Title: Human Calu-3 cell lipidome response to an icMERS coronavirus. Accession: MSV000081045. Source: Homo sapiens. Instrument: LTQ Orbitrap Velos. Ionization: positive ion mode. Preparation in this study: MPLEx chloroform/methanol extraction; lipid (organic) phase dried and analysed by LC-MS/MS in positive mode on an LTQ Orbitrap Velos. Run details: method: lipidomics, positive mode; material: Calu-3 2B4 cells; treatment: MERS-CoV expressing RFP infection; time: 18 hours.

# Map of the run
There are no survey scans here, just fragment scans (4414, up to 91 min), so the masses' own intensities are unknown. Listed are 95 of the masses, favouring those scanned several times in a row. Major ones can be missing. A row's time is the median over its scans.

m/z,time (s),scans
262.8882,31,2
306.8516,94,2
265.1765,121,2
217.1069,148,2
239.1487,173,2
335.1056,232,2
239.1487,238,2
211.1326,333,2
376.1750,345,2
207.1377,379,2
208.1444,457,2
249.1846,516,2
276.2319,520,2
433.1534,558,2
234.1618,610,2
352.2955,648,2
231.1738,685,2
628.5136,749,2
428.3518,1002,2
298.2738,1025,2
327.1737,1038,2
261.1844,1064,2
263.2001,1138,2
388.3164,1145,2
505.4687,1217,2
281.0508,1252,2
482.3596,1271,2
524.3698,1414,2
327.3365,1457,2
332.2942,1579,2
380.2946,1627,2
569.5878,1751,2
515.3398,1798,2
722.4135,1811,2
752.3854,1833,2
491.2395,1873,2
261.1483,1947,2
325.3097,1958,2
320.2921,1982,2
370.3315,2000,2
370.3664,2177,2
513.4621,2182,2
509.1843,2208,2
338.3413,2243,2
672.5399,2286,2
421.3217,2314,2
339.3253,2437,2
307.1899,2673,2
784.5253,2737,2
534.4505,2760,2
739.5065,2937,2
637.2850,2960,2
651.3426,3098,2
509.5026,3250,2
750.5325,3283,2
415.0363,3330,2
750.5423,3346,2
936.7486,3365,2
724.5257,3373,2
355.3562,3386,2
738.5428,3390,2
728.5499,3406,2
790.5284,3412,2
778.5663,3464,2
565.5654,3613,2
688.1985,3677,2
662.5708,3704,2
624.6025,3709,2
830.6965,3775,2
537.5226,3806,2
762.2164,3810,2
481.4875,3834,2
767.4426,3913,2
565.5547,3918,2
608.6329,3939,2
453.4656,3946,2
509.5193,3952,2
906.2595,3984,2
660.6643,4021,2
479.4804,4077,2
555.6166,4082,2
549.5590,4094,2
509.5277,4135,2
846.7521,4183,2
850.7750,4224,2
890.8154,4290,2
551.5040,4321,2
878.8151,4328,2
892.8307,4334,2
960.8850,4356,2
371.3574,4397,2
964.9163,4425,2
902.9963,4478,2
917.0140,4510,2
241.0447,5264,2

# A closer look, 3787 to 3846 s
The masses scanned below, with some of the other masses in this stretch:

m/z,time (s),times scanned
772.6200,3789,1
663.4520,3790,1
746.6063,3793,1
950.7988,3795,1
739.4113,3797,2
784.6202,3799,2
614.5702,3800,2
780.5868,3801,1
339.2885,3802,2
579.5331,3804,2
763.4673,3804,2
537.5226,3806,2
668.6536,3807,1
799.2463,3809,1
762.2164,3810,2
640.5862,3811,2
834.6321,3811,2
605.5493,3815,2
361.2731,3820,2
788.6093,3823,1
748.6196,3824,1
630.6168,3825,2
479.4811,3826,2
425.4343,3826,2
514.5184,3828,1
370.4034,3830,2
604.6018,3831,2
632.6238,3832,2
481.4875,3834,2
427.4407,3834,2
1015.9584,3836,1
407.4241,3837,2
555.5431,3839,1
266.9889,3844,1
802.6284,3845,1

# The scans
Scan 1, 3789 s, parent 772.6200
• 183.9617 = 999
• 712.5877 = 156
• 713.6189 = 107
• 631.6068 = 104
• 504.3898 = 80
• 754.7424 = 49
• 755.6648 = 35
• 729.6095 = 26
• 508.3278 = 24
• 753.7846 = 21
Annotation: Best ion formula, uncertain: C44H87NO7P+. This scan alone may not settle the call. Some main peaks are unassigned, so the spectrum may be mixed.

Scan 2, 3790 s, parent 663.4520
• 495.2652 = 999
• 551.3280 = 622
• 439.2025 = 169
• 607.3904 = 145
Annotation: Putatively Tris(2,4-di-tert-butylphenyl)phosphate (C42H63O4P, [M+H]+): CC(C)(C)c1ccc(OP(=O)(Oc2ccc(C(C)(C)C)cc2C(C)(C)C)Oc2ccc(C(C)(C)C)cc2C(C)(C)C)c(C(C)(C)C)c1.
Peaks:
607.3904 C38H56O4P+ loss of C4H8
551.3280 C34H48O4P+ loss of C8H16
495.2652 C30H40O4P+ loss of C12H24
439.2025 C26H32O4P+

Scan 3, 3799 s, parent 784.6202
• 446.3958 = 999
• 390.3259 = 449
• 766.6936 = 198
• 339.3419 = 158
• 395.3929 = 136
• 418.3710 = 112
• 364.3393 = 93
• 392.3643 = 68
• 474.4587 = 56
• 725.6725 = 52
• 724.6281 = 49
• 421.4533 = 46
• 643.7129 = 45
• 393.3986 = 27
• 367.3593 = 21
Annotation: Composition C45H87NO7P+; not identified further. This scan alone may not settle the call.

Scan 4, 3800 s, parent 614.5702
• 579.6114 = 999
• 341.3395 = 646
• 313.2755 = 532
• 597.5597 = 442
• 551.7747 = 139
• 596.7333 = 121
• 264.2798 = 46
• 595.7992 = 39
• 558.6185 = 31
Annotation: Best ion formula, uncertain: C37H76NO5+. This scan alone may not settle the call.

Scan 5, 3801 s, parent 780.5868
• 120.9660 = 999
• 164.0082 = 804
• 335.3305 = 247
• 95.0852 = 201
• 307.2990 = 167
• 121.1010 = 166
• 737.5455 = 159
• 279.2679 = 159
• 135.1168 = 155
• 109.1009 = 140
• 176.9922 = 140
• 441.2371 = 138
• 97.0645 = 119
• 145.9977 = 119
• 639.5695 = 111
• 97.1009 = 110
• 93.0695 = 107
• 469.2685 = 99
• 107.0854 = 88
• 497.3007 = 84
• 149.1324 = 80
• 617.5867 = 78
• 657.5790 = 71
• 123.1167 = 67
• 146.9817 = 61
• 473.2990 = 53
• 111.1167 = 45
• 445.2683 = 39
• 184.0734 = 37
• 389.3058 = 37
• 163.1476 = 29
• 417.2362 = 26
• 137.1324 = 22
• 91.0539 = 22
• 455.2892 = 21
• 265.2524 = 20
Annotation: Precursor loses C2H8NO4P to 639.5695. By mass alone: 149.1324 C11H17+, 135.1168 C10H15+, 123.1167 C9H15+, 121.1010 C9H13+, 109.1009 C8H13+, 107.0854 C8H11+, 97.1009 C7H13+, 97.0645 C6H9O+, 95.0852 C7H11+, 93.0695 C7H9+. No confident formula. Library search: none.

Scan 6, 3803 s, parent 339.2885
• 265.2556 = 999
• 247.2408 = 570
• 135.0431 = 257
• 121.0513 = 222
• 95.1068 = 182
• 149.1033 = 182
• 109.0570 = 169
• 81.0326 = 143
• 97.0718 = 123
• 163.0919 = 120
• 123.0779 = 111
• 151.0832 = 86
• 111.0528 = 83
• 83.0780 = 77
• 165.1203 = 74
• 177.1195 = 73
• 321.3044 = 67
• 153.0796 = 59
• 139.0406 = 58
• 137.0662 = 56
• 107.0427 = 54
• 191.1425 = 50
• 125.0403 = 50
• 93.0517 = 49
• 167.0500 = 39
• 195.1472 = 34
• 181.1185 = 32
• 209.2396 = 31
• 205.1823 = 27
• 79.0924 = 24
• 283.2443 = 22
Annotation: Best ion formula, uncertain: C21H39O3+.

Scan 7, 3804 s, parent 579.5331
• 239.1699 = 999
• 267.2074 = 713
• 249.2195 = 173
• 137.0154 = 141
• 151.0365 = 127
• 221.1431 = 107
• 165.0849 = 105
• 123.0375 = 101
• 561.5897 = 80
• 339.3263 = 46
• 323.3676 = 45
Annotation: Composition C37H71O4+; not identified further. This scan alone may not settle the call.

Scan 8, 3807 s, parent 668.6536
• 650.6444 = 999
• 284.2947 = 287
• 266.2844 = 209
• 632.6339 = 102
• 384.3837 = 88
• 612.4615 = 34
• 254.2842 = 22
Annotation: Likely formula C42H85NO4 ([M+H]+, ion C42H86NO4+).
Peaks:
650.6444 C42H84NO3+ loss of H2O
632.6339 C42H82NO2+ loss of 2 H2O
384.3837 C24H50NO2+
284.2947 C18H38NO+
266.2844 C18H36N+

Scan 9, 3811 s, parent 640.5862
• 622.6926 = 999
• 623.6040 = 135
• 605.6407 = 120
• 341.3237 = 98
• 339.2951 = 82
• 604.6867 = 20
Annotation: Best ion formula, uncertain: C39H78NO5+. Some main peaks are unassigned, so the spectrum may be mixed.

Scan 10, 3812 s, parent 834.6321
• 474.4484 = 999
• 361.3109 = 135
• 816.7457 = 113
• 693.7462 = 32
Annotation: Best ion formula, uncertain: C49H89NO7P+. This scan alone may not settle the call.

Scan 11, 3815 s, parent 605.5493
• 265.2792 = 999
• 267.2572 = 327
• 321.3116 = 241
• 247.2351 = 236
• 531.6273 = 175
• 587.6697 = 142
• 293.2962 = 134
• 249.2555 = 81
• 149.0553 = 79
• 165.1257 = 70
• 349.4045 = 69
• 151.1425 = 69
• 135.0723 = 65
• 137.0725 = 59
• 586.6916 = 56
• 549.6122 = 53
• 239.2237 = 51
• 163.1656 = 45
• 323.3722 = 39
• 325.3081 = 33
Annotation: Composition C39H73O4+; not identified further. This scan alone may not settle the call.

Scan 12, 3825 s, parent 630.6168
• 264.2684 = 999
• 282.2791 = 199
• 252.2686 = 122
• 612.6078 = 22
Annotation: Tentatively the lipid Cer 42:2;O2 (C42H81NO3, [M+H-H2O]+).
Peaks:
282.2791 C18H36NO+
264.2684 C18H34N+
252.2686 C17H34N+

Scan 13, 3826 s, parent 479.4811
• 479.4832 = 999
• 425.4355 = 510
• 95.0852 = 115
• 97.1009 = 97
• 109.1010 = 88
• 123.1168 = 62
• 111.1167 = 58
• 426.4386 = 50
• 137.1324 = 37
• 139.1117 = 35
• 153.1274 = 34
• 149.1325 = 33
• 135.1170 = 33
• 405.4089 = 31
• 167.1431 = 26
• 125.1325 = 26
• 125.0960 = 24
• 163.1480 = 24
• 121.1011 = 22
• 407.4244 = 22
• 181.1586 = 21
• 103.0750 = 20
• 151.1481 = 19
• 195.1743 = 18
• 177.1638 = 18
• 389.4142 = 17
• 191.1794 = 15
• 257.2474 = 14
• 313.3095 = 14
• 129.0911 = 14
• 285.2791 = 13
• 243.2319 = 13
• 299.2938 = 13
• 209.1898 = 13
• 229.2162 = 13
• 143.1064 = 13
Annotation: Best ion formula, uncertain: C32H63O2+.
Peaks:
479.4832 precursor
425.4355 C28H57O2+ loss of C4H6
407.4244 C28H55O+ loss of C4H8O
405.4089 C28H53O+ loss of C4H10O
181.1586 C12H21O+
167.1431 C11H19O+
163.1480 C12H19+
153.1274 C10H17O+
149.1325 C11H17+
139.1117 C9H15O+
137.1324 C10H17+
135.1170 C10H15+
125.1325 C9H17+
125.0960 C8H13O+
123.1168 C9H15+
121.1011 C9H13+
111.1167 C8H15+
109.1010 C8H13+
97.1009 C7H13+
95.0852 C7H11+

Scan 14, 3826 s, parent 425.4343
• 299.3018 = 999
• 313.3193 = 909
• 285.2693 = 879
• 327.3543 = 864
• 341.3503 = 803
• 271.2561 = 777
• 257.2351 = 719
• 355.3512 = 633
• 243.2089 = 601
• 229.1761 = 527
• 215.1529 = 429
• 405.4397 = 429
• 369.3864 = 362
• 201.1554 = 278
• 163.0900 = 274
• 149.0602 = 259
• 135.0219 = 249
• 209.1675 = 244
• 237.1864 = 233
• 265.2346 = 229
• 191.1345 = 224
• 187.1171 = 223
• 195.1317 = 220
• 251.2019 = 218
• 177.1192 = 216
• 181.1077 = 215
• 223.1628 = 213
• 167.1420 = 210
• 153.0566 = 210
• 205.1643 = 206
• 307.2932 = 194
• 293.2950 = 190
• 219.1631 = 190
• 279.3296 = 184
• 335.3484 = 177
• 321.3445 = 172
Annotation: Best ion formula, uncertain: C28H57O2+. Some main peaks are unassigned, so the spectrum may be mixed.

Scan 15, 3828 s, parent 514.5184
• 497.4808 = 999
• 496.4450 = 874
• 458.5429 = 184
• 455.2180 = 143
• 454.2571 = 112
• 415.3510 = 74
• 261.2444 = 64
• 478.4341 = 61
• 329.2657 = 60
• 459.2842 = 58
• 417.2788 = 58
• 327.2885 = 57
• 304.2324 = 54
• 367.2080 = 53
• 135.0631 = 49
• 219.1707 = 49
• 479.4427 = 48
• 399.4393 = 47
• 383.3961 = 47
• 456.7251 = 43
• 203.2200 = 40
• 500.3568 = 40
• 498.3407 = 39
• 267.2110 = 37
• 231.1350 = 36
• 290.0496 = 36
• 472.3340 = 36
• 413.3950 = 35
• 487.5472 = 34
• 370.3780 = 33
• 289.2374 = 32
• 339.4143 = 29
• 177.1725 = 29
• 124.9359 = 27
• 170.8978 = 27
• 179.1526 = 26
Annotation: Best ion formula, uncertain: C32H68NO3+. This scan alone may not settle the call.

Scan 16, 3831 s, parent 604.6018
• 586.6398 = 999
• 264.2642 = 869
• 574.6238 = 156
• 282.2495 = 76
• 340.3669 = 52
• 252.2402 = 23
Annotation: Best ion formula, uncertain: C40H78NO2+. Some main peaks are unassigned, so the spectrum may be mixed.

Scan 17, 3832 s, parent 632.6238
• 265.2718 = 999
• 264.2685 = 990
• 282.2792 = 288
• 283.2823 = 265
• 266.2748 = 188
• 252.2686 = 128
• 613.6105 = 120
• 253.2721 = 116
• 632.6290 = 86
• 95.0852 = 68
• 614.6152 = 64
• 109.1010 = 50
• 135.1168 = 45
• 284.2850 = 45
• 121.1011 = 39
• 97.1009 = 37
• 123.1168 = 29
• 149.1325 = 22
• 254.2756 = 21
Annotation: By mass alone: 109.1010 C8H13+, 95.0852 C7H11+. No confident formula. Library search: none.

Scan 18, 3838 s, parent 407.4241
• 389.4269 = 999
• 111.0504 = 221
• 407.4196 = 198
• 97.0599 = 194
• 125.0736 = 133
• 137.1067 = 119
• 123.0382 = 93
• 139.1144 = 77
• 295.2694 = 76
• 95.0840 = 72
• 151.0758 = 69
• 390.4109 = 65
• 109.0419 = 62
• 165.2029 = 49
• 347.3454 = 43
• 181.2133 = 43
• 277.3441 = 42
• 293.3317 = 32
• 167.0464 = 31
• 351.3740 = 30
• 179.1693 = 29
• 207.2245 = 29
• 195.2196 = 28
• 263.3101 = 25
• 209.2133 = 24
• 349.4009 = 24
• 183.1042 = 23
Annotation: Composition C28H55O+; not identified further. This scan alone may not settle the call. Some main peaks are unassigned, so the spectrum may be mixed.

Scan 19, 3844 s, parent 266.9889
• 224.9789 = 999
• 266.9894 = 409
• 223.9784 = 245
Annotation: Likely inorganic or metal-containing ion.

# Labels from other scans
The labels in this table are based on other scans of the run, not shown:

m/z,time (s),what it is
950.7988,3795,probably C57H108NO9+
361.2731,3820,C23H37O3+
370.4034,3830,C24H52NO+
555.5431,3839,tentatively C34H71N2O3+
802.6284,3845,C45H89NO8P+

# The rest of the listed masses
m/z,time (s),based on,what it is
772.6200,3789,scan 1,tentatively C44H87NO7P+ (the spectrum may be mixed)
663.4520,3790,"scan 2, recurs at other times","putatively Tris(2,4-di-tert-butylphenyl)phosphate, C42H63O4P [M+H]+, usually a lab contaminant (perhaps background, or a peak's tail)"
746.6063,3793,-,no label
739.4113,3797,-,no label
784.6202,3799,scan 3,probably C45H87NO7P+
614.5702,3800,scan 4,tentatively C37H76NO5+
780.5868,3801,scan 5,no label
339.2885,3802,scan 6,tentatively C21H39O3+
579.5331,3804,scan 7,probably C37H71O4+
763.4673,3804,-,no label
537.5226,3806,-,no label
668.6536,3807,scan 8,probably C42H85NO4 [M+H]+
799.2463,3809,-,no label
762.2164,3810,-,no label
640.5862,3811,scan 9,tentatively C39H78NO5+ (the spectrum may be mixed)
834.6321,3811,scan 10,tentatively C49H89NO7P+
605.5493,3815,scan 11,probably C39H73O4+
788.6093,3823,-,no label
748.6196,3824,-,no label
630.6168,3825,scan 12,"tentatively Cer 42:2;O2, C42H81NO3 [M+H-H2O]+"
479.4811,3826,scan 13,tentatively C32H63O2+
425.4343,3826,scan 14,tentatively C28H57O2+ (the spectrum may be mixed)
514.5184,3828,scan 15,tentatively C32H68NO3+
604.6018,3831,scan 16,tentatively C40H78NO2+ (the spectrum may be mixed)
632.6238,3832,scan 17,no label
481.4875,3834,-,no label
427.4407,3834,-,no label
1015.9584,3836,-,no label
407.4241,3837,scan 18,probably C28H55O+ (the spectrum may be mixed)
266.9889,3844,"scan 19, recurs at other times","probably an inorganic or metal-containing ion (perhaps background, or a peak's tail)"